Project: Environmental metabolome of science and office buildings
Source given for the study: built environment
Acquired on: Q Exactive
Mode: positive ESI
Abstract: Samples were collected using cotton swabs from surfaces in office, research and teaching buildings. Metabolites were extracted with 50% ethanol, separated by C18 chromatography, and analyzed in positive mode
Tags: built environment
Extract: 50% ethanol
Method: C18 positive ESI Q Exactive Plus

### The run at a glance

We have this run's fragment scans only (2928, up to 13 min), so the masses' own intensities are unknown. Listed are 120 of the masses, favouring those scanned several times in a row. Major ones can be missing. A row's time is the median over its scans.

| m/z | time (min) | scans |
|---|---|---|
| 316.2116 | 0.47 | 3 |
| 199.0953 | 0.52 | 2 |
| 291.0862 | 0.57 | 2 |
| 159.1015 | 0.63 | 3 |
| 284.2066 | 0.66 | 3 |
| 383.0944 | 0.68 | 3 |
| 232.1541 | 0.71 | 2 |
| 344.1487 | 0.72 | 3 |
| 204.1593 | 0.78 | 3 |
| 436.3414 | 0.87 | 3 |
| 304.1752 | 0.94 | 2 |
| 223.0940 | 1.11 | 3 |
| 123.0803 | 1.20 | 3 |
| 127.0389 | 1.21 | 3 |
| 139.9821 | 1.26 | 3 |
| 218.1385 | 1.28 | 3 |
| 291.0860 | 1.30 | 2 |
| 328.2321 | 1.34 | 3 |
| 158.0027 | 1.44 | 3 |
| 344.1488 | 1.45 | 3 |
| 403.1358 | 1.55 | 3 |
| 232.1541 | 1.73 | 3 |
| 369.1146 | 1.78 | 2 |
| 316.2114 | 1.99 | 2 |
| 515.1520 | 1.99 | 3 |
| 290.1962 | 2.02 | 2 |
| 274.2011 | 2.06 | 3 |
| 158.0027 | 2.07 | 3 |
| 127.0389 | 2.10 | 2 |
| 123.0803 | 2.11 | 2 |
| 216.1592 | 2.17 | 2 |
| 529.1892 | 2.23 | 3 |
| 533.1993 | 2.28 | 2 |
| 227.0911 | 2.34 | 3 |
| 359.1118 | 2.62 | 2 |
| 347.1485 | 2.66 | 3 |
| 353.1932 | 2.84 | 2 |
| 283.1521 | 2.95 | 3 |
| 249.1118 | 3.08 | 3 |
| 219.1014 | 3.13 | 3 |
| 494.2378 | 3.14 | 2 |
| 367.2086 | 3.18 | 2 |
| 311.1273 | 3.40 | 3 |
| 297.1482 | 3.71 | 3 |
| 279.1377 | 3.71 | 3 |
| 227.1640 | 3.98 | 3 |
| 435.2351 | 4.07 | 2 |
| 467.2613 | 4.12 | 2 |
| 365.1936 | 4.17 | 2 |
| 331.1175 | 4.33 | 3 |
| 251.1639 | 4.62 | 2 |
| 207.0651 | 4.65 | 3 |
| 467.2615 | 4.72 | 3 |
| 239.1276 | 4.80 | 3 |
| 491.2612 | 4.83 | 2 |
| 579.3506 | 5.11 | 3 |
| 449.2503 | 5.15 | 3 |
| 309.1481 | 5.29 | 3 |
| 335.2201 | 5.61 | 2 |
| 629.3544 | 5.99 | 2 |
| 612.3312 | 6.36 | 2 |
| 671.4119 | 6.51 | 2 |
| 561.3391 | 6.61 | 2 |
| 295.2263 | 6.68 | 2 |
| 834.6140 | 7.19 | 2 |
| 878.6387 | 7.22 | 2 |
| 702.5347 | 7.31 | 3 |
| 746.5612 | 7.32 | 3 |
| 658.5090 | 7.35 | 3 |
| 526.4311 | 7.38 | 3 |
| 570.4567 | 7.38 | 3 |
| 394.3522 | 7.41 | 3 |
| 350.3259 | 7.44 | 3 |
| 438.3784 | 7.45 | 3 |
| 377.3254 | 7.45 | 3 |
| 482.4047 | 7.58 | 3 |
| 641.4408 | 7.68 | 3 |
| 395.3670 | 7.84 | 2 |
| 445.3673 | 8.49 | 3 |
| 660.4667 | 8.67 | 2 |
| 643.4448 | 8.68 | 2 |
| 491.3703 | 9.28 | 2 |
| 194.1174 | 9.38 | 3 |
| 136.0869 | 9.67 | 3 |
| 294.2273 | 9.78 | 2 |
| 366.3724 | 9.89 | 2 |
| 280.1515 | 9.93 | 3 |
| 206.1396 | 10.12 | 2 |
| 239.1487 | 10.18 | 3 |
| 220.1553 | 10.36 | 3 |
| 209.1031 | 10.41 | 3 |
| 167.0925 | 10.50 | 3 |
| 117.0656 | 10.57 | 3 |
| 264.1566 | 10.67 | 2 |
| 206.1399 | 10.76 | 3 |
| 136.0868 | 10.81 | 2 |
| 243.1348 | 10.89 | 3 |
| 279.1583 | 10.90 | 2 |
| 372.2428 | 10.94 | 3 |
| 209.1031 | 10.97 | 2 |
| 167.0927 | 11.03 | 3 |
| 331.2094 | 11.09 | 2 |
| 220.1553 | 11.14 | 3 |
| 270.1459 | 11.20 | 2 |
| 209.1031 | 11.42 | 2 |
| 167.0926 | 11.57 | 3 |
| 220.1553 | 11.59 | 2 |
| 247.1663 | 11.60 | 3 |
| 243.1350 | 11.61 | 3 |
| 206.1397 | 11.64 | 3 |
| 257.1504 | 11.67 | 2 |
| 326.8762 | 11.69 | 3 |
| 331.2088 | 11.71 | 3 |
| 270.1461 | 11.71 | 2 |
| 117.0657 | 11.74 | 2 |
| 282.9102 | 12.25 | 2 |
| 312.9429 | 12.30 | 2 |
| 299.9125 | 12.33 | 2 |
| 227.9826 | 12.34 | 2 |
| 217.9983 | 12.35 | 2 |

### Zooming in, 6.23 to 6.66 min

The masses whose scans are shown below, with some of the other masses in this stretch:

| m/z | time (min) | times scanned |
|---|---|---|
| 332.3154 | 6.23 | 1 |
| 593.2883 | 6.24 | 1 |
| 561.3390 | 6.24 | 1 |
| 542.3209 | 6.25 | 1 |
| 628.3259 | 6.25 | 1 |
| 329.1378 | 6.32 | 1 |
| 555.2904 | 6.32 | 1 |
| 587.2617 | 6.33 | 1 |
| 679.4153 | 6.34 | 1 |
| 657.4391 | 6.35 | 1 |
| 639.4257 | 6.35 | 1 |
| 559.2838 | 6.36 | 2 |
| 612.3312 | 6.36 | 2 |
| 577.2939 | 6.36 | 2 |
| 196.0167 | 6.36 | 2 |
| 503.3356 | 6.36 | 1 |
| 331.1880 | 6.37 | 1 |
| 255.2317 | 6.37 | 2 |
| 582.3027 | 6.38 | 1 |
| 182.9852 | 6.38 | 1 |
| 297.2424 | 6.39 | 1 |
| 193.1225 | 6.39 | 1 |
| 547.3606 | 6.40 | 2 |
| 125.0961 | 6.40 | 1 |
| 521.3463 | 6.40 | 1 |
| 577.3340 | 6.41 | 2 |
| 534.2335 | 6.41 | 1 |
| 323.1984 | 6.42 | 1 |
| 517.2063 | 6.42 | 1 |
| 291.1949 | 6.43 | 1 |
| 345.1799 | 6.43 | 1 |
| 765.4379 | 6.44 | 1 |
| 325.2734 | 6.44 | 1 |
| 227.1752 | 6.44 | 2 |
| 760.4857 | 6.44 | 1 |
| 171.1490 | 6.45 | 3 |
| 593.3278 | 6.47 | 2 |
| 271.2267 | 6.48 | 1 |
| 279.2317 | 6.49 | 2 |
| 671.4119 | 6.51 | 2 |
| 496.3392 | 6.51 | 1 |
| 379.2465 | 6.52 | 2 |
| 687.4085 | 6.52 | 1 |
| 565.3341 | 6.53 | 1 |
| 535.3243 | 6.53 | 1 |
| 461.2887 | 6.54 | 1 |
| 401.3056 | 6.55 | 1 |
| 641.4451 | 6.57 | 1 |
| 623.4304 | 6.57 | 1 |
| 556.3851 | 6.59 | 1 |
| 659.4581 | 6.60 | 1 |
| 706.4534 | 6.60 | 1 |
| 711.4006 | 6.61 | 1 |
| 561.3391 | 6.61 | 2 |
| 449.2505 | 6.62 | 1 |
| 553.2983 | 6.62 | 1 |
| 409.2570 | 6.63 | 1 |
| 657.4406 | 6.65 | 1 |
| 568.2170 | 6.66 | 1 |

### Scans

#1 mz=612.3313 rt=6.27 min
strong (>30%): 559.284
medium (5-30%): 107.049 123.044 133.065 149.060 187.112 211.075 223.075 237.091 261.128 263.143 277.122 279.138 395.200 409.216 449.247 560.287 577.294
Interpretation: C38H46NO6+; most likely C38H42O6 as [M+NH4]+. No structure assigned. Estimated probability 0.97.
Annotated peaks:
- m/z 107.049 C7H7O+
- m/z 123.044 C7H7O2+
- m/z 133.065 C9H9O+
- m/z 149.060 C9H9O2+
- m/z 187.112 C13H15O+
- m/z 211.075 C14H11O2+
- m/z 223.075 C15H11O2+
- m/z 237.091 C16H13O2+
- m/z 261.128 C19H17O+
- m/z 263.143 C19H19O+
- m/z 277.122 C19H17O2+
- m/z 279.138 C19H19O2+
- m/z 395.200 C28H27O2+
- m/z 409.216 C29H29O2+
- m/z 449.247 C32H33O2+ (loss of C6H13NO4)
- m/z 559.284 C38H39O4+ (loss of 2 H2O + NH3)
- m/z 577.294 C38H41O5+ (loss of H2O + NH3)

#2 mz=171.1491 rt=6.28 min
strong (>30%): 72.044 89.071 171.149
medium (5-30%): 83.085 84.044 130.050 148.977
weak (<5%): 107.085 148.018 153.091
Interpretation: C9H19N2O+; most likely C9H18N2O as [M+H]+. No structure assigned. Estimated probability 0.92.
Chance of each structure for C9H18N2O [M+H]+:
- 3-Cyclohexyl-1,1-dimethylurea, CN(C)C(=O)NC1CCCCC1 14%
- not listed 86%
Annotated peaks:
- m/z 72.044 C3H6NO+ (loss of C6H13N)
- m/z 83.085 C6H11+ (loss of C3H8N2O)
- m/z 84.044 C4H6NO+ (loss of C5H13N)
- m/z 89.071 C3H9N2O+ (loss of C6H10)
- m/z 107.085 C8H11+
- m/z 171.149 C9H19N2O+ (precursor)

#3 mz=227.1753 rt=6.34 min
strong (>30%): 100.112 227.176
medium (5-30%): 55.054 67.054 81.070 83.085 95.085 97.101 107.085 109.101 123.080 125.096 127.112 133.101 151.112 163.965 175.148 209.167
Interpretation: Composition C12H23N2O2+; not identified further. Estimated probability 0.97.
Annotated peaks:
- m/z 55.054 C4H7+ (loss of C8H16N2O2)
- m/z 67.054 C5H7+ (loss of C7H16N2O2)
- m/z 81.070 C6H9+ (loss of C6H14N2O2)
- m/z 83.085 C6H11+ (loss of C6H12N2O2)
- m/z 95.085 C7H11+ (loss of C5H12N2O2)
- m/z 97.101 C7H13+ (loss of C5H10N2O2)
- m/z 100.112 C6H14N+ (loss of C6H9NO2)
- m/z 107.085 C8H11+ (loss of C4H12N2O2)
- m/z 109.101 C8H13+ (loss of C4H10N2O2)
- m/z 123.080 C8H11O+ (loss of C4H12N2O)
- m/z 125.096 C8H13O+ (loss of C4H10N2O)
- m/z 127.112 C8H15O+ (loss of C4H8N2O)
- m/z 133.101 C10H13+
- m/z 151.112 C10H15O+ (loss of C2H8N2O)
- m/z 227.176 C12H23N2O2+ (precursor)

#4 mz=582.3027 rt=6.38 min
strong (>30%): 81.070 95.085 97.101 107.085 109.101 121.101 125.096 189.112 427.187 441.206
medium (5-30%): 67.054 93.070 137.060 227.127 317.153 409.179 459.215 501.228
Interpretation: By mass alone: 125.096 C8H13O+, 121.101 C9H13+, 109.101 C8H13+, 107.085 C8H11+, 97.101 C7H13+, 95.085 C7H11+, 93.070 C7H9+, 81.070 C6H9+, 67.054 C5H7+. No formula scored well. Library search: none.

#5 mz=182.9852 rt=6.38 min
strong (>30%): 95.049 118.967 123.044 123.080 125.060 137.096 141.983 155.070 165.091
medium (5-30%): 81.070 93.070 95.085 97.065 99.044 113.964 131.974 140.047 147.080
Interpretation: Reads as inorganic or metal-containing ion. A better scan would help confirm this. Estimated probability 0.78.

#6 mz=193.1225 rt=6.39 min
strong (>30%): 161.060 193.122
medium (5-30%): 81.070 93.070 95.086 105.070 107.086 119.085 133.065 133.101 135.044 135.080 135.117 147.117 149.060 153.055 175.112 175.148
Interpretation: Composition C12H17O2+; not identified further. Estimated probability 1.00.
Annotated peaks:
- m/z 81.070 C6H9+ (loss of C6H8O2)
- m/z 93.070 C7H9+ (loss of C5H8O2)
- m/z 95.086 C7H11+ (loss of C5H6O2)
- m/z 105.070 C8H9+ (loss of C4H8O2)
- m/z 107.086 C8H11+ (loss of C4H6O2)
- m/z 119.085 C9H11+ (loss of C3H6O2)
- m/z 133.065 C9H9O+ (loss of C3H8O)
- m/z 133.101 C10H13+ (loss of C2H4O2)
- m/z 135.044 C8H7O2+ (loss of C4H10)
- m/z 135.080 C9H11O+ (loss of C3H6O)
- m/z 135.117 C10H15+ (loss of C2H2O2)
- m/z 147.117 C11H15+ (loss of CH2O2)
- m/z 149.060 C9H9O2+ (loss of C3H8)
- m/z 175.112 C12H15O+ (loss of H2O)
- m/z 193.122 C12H17O2+ (precursor)

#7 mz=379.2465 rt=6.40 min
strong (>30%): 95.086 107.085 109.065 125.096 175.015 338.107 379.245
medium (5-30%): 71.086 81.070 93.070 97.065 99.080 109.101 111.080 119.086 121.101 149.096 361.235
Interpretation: Mass differences fit H2O to 361.235. By mass alone: 149.096 C10H13O+, 125.096 C8H13O+, 121.101 C9H13+, 119.086 C9H11+, 111.080 C7H11O+, 109.101 C8H13+, 109.065 C7H9O+, 107.085 C8H11+, 99.080 C6H11O+, 97.065 C6H9O+, 95.086 C7H11+, 93.070 C7H9+, 81.070 C6H9+, 71.086 C5H11+. No formula scored well. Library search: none.

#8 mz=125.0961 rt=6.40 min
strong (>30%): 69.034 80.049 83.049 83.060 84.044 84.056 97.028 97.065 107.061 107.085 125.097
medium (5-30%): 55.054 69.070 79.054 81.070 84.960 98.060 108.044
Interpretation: Composition C8H13O+; not identified further.

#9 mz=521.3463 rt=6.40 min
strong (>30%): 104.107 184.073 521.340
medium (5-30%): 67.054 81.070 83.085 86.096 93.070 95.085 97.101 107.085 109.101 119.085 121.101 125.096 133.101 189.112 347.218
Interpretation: By mass alone: 133.101 C10H13+, 125.096 C8H13O+, 121.101 C9H13+, 119.085 C9H11+, 109.101 C8H13+, 107.085 C8H11+, 104.107 C5H14NO+, 97.101 C7H13+, 95.085 C7H11+, 93.070 C7H9+, 86.096 C5H12N+, 83.085 C6H11+, 81.070 C6H9+, 67.054 C5H7+. No formula scored well. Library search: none.

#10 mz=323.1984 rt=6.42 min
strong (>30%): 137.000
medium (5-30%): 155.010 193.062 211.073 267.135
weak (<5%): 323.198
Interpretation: Likely butyl 3-dibutoxyphosphorylpropanoate, CCCCOC(=O)CCP(=O)(OCCCC)OCCCC (C15H31O5P, [M+H]+). Estimated probability 0.73. Likely class: Organic phosphonic acids and derivatives.
Chance of each structure for C15H31O5P [M+H]+:
- butyl 3-dibutoxyphosphorylpropanoate, CCCCOC(=O)CCP(=O)(OCCCC)OCCCC 73%
- not listed 27%
Annotated peaks:
- m/z 137.000 C3H6O4P+ (loss of C12H26O)
- m/z 155.010 C3H8O5P+ (loss of C12H24)
- m/z 193.062 C7H14O4P+ (loss of C8H18O)
- m/z 211.073 C7H16O5P+ (loss of C8H16)
- m/z 267.135 C11H24O5P+ (loss of C4H8)
- m/z 323.198 C15H32O5P+ (precursor)

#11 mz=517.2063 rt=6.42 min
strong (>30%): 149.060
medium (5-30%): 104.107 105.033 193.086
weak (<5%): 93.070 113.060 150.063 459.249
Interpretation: Tentative composition C27H33O10+. Estimated probability 0.64.
Chance of each structure for C27H32O10 [M+H]+:
- O=C(CCCC(=O)OCCOCCOC(=O)c1ccccc1)OCCOCCOC(=O)c1ccccc1 (in silico) 11%
- not listed 89%
Annotated peaks:
- m/z 93.070 C7H9+
- m/z 105.033 C7H5O+
- m/z 113.060 C6H9O2+
- m/z 149.060 C9H9O2+
- m/z 193.086 C11H13O3+

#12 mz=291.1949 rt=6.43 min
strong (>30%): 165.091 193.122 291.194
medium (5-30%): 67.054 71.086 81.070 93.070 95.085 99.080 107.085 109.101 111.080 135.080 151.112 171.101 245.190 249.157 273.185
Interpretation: Composition C18H27O3+; not identified further. Estimated probability 0.98.
Annotated peaks:
- m/z 67.054 C5H7+
- m/z 71.086 C5H11+
- m/z 81.070 C6H9+
- m/z 93.070 C7H9+ (loss of C11H18O3)
- m/z 95.085 C7H11+ (loss of C11H16O3)
- m/z 99.080 C6H11O+ (loss of C12H16O2)
- m/z 107.085 C8H11+ (loss of C10H16O3)
- m/z 109.101 C8H13+ (loss of C10H14O3)
- m/z 111.080 C7H11O+ (loss of C11H16O2)
- m/z 135.080 C9H11O+ (loss of C9H16O2)
- m/z 151.112 C10H15O+ (loss of C8H12O2)
- m/z 165.091 C10H13O2+ (loss of C8H14O)
- m/z 171.101 C9H15O3+ (loss of C9H12)
- m/z 193.122 C12H17O2+ (loss of C6H10O)
- m/z 245.190 C17H25O+ (loss of CH2O2)
- m/z 273.185 C18H25O2+ (loss of H2O)
- m/z 291.194 C18H27O3+ (precursor)

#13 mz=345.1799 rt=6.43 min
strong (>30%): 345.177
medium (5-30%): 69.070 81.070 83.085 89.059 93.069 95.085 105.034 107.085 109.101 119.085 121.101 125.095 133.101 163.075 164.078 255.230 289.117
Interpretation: Appears at about the same time as scan 10, and together they fit one molecule, C15H31O5P, as [M+H]+ there and [M+Na]+ here. Going by this scan only: Mass differences fit C4H8 to 289.117. By mass alone: 133.101 C10H13+, 121.101 C9H13+, 119.085 C9H11+, 109.101 C8H13+, 107.085 C8H11+, 95.085 C7H11+, 93.069 C7H9+, 89.059 C4H9O2+, 83.085 C6H11+, 81.070 C6H9+, 69.070 C5H9+. Candidate ion formulas, none certain: C15H31NaO5P+ 0.12. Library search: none.

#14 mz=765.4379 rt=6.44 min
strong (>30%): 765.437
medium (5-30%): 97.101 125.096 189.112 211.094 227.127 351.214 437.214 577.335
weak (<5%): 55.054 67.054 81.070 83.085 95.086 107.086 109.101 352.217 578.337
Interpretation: C39H66NaO13+; most likely C39H66O13 as [M+Na]+. No structure assigned. Estimated probability 0.81.
Annotated peaks:
- m/z 55.054 C4H7+
- m/z 67.054 C5H7+
- m/z 81.070 C6H9+
- m/z 83.085 C6H11+
- m/z 95.086 C7H11+
- m/z 97.101 C7H13+
- m/z 107.086 C8H11+
- m/z 109.101 C8H13+
- m/z 125.096 C8H13O+
- m/z 189.112 C9H17O4+
- m/z 211.094 C9H16NaO4+
- m/z 227.127 C12H19O4+
- m/z 351.214 C18H32NaO5+
- m/z 437.214 C21H34NaO8+
- m/z 765.437 C39H66NaO13+ (precursor)

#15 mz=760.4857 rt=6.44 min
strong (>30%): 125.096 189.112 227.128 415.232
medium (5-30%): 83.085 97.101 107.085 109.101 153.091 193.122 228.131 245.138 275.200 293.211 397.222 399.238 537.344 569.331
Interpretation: C39H70NO13+; most likely C39H66O13 as [M+NH4]+. No structure assigned. Estimated probability 0.88.
Annotated peaks:
- m/z 83.085 C6H11+
- m/z 97.101 C7H13+
- m/z 107.085 C8H11+
- m/z 109.101 C8H13+
- m/z 125.096 C8H13O+
- m/z 153.091 C9H13O2+
- m/z 189.112 C9H17O4+
- m/z 193.122 C12H17O2+
- m/z 227.128 C12H19O4+
- m/z 245.138 C12H21O5+
- m/z 275.200 C18H27O2+
- m/z 293.211 C18H29O3+
- m/z 397.222 C21H33O7+
- m/z 399.238 C21H35O7+
- m/z 415.232 C21H35O8+
- m/z 569.331 C30H49O10+ (loss of C9H21NO3)

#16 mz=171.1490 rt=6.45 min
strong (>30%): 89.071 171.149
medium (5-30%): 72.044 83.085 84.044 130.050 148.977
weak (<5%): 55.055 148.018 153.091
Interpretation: C9H19N2O+; most likely C9H18N2O as [M+H]+. No structure assigned. Estimated probability 0.91.
Chance of each structure for C9H18N2O [M+H]+:
- 3-Cyclohexyl-1,1-dimethylurea, CN(C)C(=O)NC1CCCCC1 14%
- not listed 86%
Annotated peaks:
- m/z 55.055 C4H7+ (loss of C5H12N2O)
- m/z 72.044 C3H6NO+ (loss of C6H13N)
- m/z 83.085 C6H11+ (loss of C3H8N2O)
- m/z 84.044 C4H6NO+ (loss of C5H13N)
- m/z 89.071 C3H9N2O+ (loss of C6H10)
- m/z 171.149 C9H19N2O+ (precursor)

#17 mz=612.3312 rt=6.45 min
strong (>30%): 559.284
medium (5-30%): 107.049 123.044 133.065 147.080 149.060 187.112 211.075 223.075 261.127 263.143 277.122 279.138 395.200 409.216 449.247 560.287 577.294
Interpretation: C38H46NO6+; most likely C38H42O6 as [M+NH4]+. No structure assigned. Estimated probability 0.96.
Annotated peaks:
- m/z 107.049 C7H7O+
- m/z 123.044 C7H7O2+
- m/z 133.065 C9H9O+
- m/z 147.080 C10H11O+
- m/z 149.060 C9H9O2+
- m/z 187.112 C13H15O+
- m/z 211.075 C14H11O2+
- m/z 223.075 C15H11O2+
- m/z 261.127 C19H17O+
- m/z 263.143 C19H19O+
- m/z 277.122 C19H17O2+
- m/z 279.138 C19H19O2+
- m/z 395.200 C28H27O2+
- m/z 409.216 C29H29O2+
- m/z 449.247 C32H33O2+ (loss of C6H13NO4)
- m/z 559.284 C38H39O4+ (loss of 2 H2O + NH3)
- m/z 577.294 C38H41O5+ (loss of H2O + NH3)

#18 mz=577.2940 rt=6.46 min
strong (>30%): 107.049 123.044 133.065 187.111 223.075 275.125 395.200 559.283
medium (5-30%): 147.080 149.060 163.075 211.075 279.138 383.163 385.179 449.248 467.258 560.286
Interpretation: Comes out with scan 1, and the two masses fit one molecule, C38H42O6, as [M+NH4]+ there and [M+H-H2O]+ here. The ion is then C38H41O5+.
Annotated peaks:
- m/z 107.049 C7H7O+
- m/z 123.044 C7H7O2+
- m/z 133.065 C9H9O+
- m/z 147.080 C10H11O+
- m/z 149.060 C9H9O2+
- m/z 163.075 C10H11O2+
- m/z 187.111 C13H15O+
- m/z 211.075 C14H11O2+
- m/z 223.075 C15H11O2+
- m/z 279.138 C19H19O2+
- m/z 383.163 C26H23O3+ (loss of C12H18O2)
- m/z 385.179 C26H25O3+ (loss of C12H16O2)
- m/z 395.200 C28H27O2+ (loss of C10H14O3)
- m/z 449.248 C32H33O2+ (loss of C6H8O3)
- m/z 467.258 C32H35O3+ (loss of C6H6O2)
- m/z 559.283 C38H39O4+ (loss of H2O)

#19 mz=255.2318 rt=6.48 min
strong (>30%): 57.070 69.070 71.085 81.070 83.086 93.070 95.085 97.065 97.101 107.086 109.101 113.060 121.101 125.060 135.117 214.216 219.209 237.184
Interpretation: Composition C16H31O2+; not identified further. Estimated probability 1.00.
Annotated peaks:
- m/z 57.070 C4H9+ (loss of C12H22O2)
- m/z 69.070 C5H9+ (loss of C11H22O2)
- m/z 71.085 C5H11+ (loss of C11H20O2)
- m/z 81.070 C6H9+ (loss of C10H22O2)
- m/z 83.086 C6H11+ (loss of C10H20O2)
- m/z 93.070 C7H9+
- m/z 95.085 C7H11+ (loss of C9H20O2)
- m/z 97.065 C6H9O+ (loss of C10H22O)
- m/z 97.101 C7H13+ (loss of C9H18O2)
- m/z 107.086 C8H11+
- m/z 109.101 C8H13+ (loss of C8H18O2)
- m/z 113.060 C6H9O2+ (loss of C10H22)
- m/z 121.101 C9H13+
- m/z 135.117 C10H15+

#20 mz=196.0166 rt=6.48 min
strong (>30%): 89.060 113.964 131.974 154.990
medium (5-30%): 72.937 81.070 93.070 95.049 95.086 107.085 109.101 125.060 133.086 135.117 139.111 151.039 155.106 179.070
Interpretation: Likely iron adduct ion: FeC6H10N3O+. Estimated probability 0.60.

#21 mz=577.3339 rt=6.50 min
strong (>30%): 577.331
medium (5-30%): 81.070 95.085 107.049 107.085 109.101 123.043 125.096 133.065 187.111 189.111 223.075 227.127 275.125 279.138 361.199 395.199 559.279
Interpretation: C30H50NaO9+; most likely C30H50O9 as [M+Na]+. No structure assigned. A better scan would help confirm this. Estimated probability 0.71.
Annotated peaks:
- m/z 81.070 C6H9+
- m/z 95.085 C7H11+
- m/z 107.049 C7H7O+
- m/z 107.085 C8H11+
- m/z 109.101 C8H13+
- m/z 123.043 C7H7O2+
- m/z 125.096 C8H13O+
- m/z 133.065 C9H9O+
- m/z 187.111 C13H15O+
- m/z 189.111 C9H17O4+
- m/z 223.075 C15H11O2+
- m/z 227.127 C12H19O4+
- m/z 275.125 C14H20NaO4+
- m/z 279.138 C19H19O2+
- m/z 361.199 C19H30NaO5+
- m/z 577.331 C30H50NaO9+ (precursor)

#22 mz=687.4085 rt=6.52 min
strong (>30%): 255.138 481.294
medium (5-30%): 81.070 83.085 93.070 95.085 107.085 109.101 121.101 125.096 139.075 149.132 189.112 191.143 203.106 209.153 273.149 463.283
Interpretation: By mass alone: 149.132 C11H17+, 139.075 C8H11O2+, 125.096 C8H13O+, 121.101 C9H13+, 109.101 C8H13+, 107.085 C8H11+, 95.085 C7H11+, 93.070 C7H9+, 83.085 C6H11+, 81.070 C6H9+. Candidate ion formulas, none certain: C39H59O10+ 0.34. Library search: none.

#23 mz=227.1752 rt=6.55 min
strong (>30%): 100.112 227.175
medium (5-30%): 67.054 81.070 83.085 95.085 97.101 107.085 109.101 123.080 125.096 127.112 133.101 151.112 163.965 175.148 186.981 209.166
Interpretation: Composition C12H23N2O2+; not identified further. Estimated probability 0.97.
Annotated peaks:
- m/z 67.054 C5H7+ (loss of C7H16N2O2)
- m/z 81.070 C6H9+ (loss of C6H14N2O2)
- m/z 83.085 C6H11+ (loss of C6H12N2O2)
- m/z 95.085 C7H11+ (loss of C5H12N2O2)
- m/z 97.101 C7H13+ (loss of C5H10N2O2)
- m/z 100.112 C6H14N+ (loss of C6H9NO2)
- m/z 107.085 C8H11+ (loss of C4H12N2O2)
- m/z 109.101 C8H13+ (loss of C4H10N2O2)
- m/z 123.080 C8H11O+ (loss of C4H12N2O)
- m/z 125.096 C8H13O+ (loss of C4H10N2O)
- m/z 127.112 C8H15O+ (loss of C4H8N2O)
- m/z 133.101 C10H13+
- m/z 151.112 C10H15O+ (loss of C2H8N2O)
- m/z 227.175 C12H23N2O2+ (precursor)

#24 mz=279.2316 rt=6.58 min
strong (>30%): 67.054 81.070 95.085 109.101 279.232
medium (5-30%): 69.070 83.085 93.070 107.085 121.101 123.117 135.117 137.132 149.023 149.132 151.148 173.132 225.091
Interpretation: Composition C18H31O2+; not identified further. Estimated probability 1.00. Likely class: Fatty Acyls.
Annotated peaks:
- m/z 67.054 C5H7+
- m/z 69.070 C5H9+
- m/z 81.070 C6H9+ (loss of C12H22O2)
- m/z 83.085 C6H11+ (loss of C12H20O2)
- m/z 93.070 C7H9+ (loss of C11H22O2)
- m/z 95.085 C7H11+ (loss of C11H20O2)
- m/z 107.085 C8H11+ (loss of C10H20O2)
- m/z 109.101 C8H13+ (loss of C10H18O2)
- m/z 121.101 C9H13+ (loss of C9H18O2)
- m/z 123.117 C9H15+ (loss of C9H16O2)
- m/z 135.117 C10H15+ (loss of C8H16O2)
- m/z 137.132 C10H17+ (loss of C8H14O2)
- m/z 149.132 C11H17+ (loss of C7H14O2)
- m/z 151.148 C11H19+ (loss of C7H12O2)
- m/z 279.232 C18H31O2+ (precursor)

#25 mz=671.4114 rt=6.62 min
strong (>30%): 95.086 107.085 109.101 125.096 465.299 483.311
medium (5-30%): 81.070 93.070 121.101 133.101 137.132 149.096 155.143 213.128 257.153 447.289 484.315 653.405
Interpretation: By mass alone: 155.143 C10H19O+, 149.096 C10H13O+, 137.132 C10H17+, 133.101 C10H13+, 125.096 C8H13O+, 121.101 C9H13+, 109.101 C8H13+, 107.085 C8H11+, 95.086 C7H11+, 93.070 C7H9+, 81.070 C6H9+. No formula scored well. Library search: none.

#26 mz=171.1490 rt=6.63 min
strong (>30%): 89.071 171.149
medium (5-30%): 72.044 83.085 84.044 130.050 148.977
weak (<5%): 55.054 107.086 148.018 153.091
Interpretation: C9H19N2O+; most likely C9H18N2O as [M+H]+. No structure assigned. Estimated probability 0.92.
Chance of each structure for C9H18N2O [M+H]+:
- 3-Cyclohexyl-1,1-dimethylurea, CN(C)C(=O)NC1CCCCC1 14%
- not listed 86%
Annotated peaks:
- m/z 55.054 C4H7+ (loss of C5H12N2O)
- m/z 72.044 C3H6NO+ (loss of C6H13N)
- m/z 83.085 C6H11+ (loss of C3H8N2O)
- m/z 84.044 C4H6NO+ (loss of C5H13N)
- m/z 89.071 C3H9N2O+ (loss of C6H10)
- m/z 107.086 C8H11+
- m/z 171.149 C9H19N2O+ (precursor)

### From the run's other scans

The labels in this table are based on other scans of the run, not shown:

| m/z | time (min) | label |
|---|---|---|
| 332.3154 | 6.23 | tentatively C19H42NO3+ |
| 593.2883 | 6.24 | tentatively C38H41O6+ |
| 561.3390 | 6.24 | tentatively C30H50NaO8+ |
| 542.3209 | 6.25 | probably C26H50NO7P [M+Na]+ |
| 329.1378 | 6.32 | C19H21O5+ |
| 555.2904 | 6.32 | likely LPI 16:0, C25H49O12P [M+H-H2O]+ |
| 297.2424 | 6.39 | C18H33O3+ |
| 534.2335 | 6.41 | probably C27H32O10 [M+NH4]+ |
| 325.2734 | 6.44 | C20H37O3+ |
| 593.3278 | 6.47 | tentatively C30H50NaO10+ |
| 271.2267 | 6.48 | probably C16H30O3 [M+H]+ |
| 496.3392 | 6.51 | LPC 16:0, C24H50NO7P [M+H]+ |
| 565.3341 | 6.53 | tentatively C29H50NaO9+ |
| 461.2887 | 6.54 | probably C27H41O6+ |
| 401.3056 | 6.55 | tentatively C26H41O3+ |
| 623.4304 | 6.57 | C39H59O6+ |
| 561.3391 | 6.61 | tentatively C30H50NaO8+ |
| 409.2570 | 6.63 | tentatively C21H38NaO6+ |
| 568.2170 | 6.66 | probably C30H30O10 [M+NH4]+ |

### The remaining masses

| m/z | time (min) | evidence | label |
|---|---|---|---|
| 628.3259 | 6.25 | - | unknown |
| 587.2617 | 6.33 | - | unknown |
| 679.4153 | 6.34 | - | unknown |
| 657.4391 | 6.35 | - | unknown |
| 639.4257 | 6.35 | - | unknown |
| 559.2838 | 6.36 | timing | probably [M+H-2H2O]+ of the molecule that gives 612.3312 (C38H42O6) |
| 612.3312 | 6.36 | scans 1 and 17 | probably C38H42O6 [M+NH4]+ |
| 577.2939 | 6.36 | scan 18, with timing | probably [M+H-H2O]+ of the molecule that gives 612.3312 (C38H42O6) |
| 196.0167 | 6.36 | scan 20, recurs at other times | probably an iron adduct ion (perhaps background, or a peak's tail) |
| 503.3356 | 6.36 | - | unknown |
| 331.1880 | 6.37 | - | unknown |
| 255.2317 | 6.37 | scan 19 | C16H31O2+ |
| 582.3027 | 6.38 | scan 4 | unknown |
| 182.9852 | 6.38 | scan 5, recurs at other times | probably an inorganic or metal-containing ion (perhaps background, or a peak's tail) |
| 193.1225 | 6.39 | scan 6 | C12H17O2+ |
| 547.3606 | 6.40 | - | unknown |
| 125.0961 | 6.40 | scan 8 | probably C8H13O+ |
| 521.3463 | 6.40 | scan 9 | unknown |
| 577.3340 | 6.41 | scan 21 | probably C30H50O9 [M+Na]+ |
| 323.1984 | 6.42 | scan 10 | likely butyl 3-dibutoxyphosphorylpropanoate, C15H31O5P [M+H]+, usually a lab contaminant |
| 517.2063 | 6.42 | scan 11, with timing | probably [M+H]+ of the molecule that gives 534.2335 (C27H32O10) |
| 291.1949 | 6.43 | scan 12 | C18H27O3+ |
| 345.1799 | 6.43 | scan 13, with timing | probably [M+Na]+ of the molecule that gives 323.1984 (likely butyl 3-dibutoxyphosphorylpropanoate), usually a lab contaminant |
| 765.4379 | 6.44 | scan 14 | probably C39H66O13 [M+Na]+ |
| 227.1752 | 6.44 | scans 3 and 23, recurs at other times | C12H23N2O2+ (perhaps background, or a peak's tail) |
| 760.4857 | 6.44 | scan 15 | probably C39H66O13 [M+NH4]+ |
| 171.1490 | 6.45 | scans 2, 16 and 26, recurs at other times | probably C9H18N2O [M+H]+ (perhaps background, or a peak's tail) |
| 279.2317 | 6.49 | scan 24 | C18H31O2+ |
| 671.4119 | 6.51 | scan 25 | unknown |
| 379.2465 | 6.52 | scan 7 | unknown |
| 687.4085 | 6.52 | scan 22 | unknown |
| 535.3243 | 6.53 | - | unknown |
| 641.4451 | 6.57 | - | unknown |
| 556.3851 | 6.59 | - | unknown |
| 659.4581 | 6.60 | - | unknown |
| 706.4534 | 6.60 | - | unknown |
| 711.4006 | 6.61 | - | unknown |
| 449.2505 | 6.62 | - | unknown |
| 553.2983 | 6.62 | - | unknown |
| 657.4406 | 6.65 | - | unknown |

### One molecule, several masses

- At 6.36 min, 3 masses probably come from one molecule, C38H42O6: 612.3312 [M+NH4]+, 577.2939 [M+H-H2O]+ and 559.2838 [M+H-2H2O]+.
- At 6.41 min, 2 masses probably come from one molecule, C27H32O10: 534.2335 [M+NH4]+ and 517.2063 [M+H]+.
- At 6.42 min, 2 masses probably come from one molecule, likely butyl 3-dibutoxyphosphorylpropanoate (C15H31O5P), usually a lab contaminant: 323.1984 [M+H]+ and 345.1799 [M+Na]+.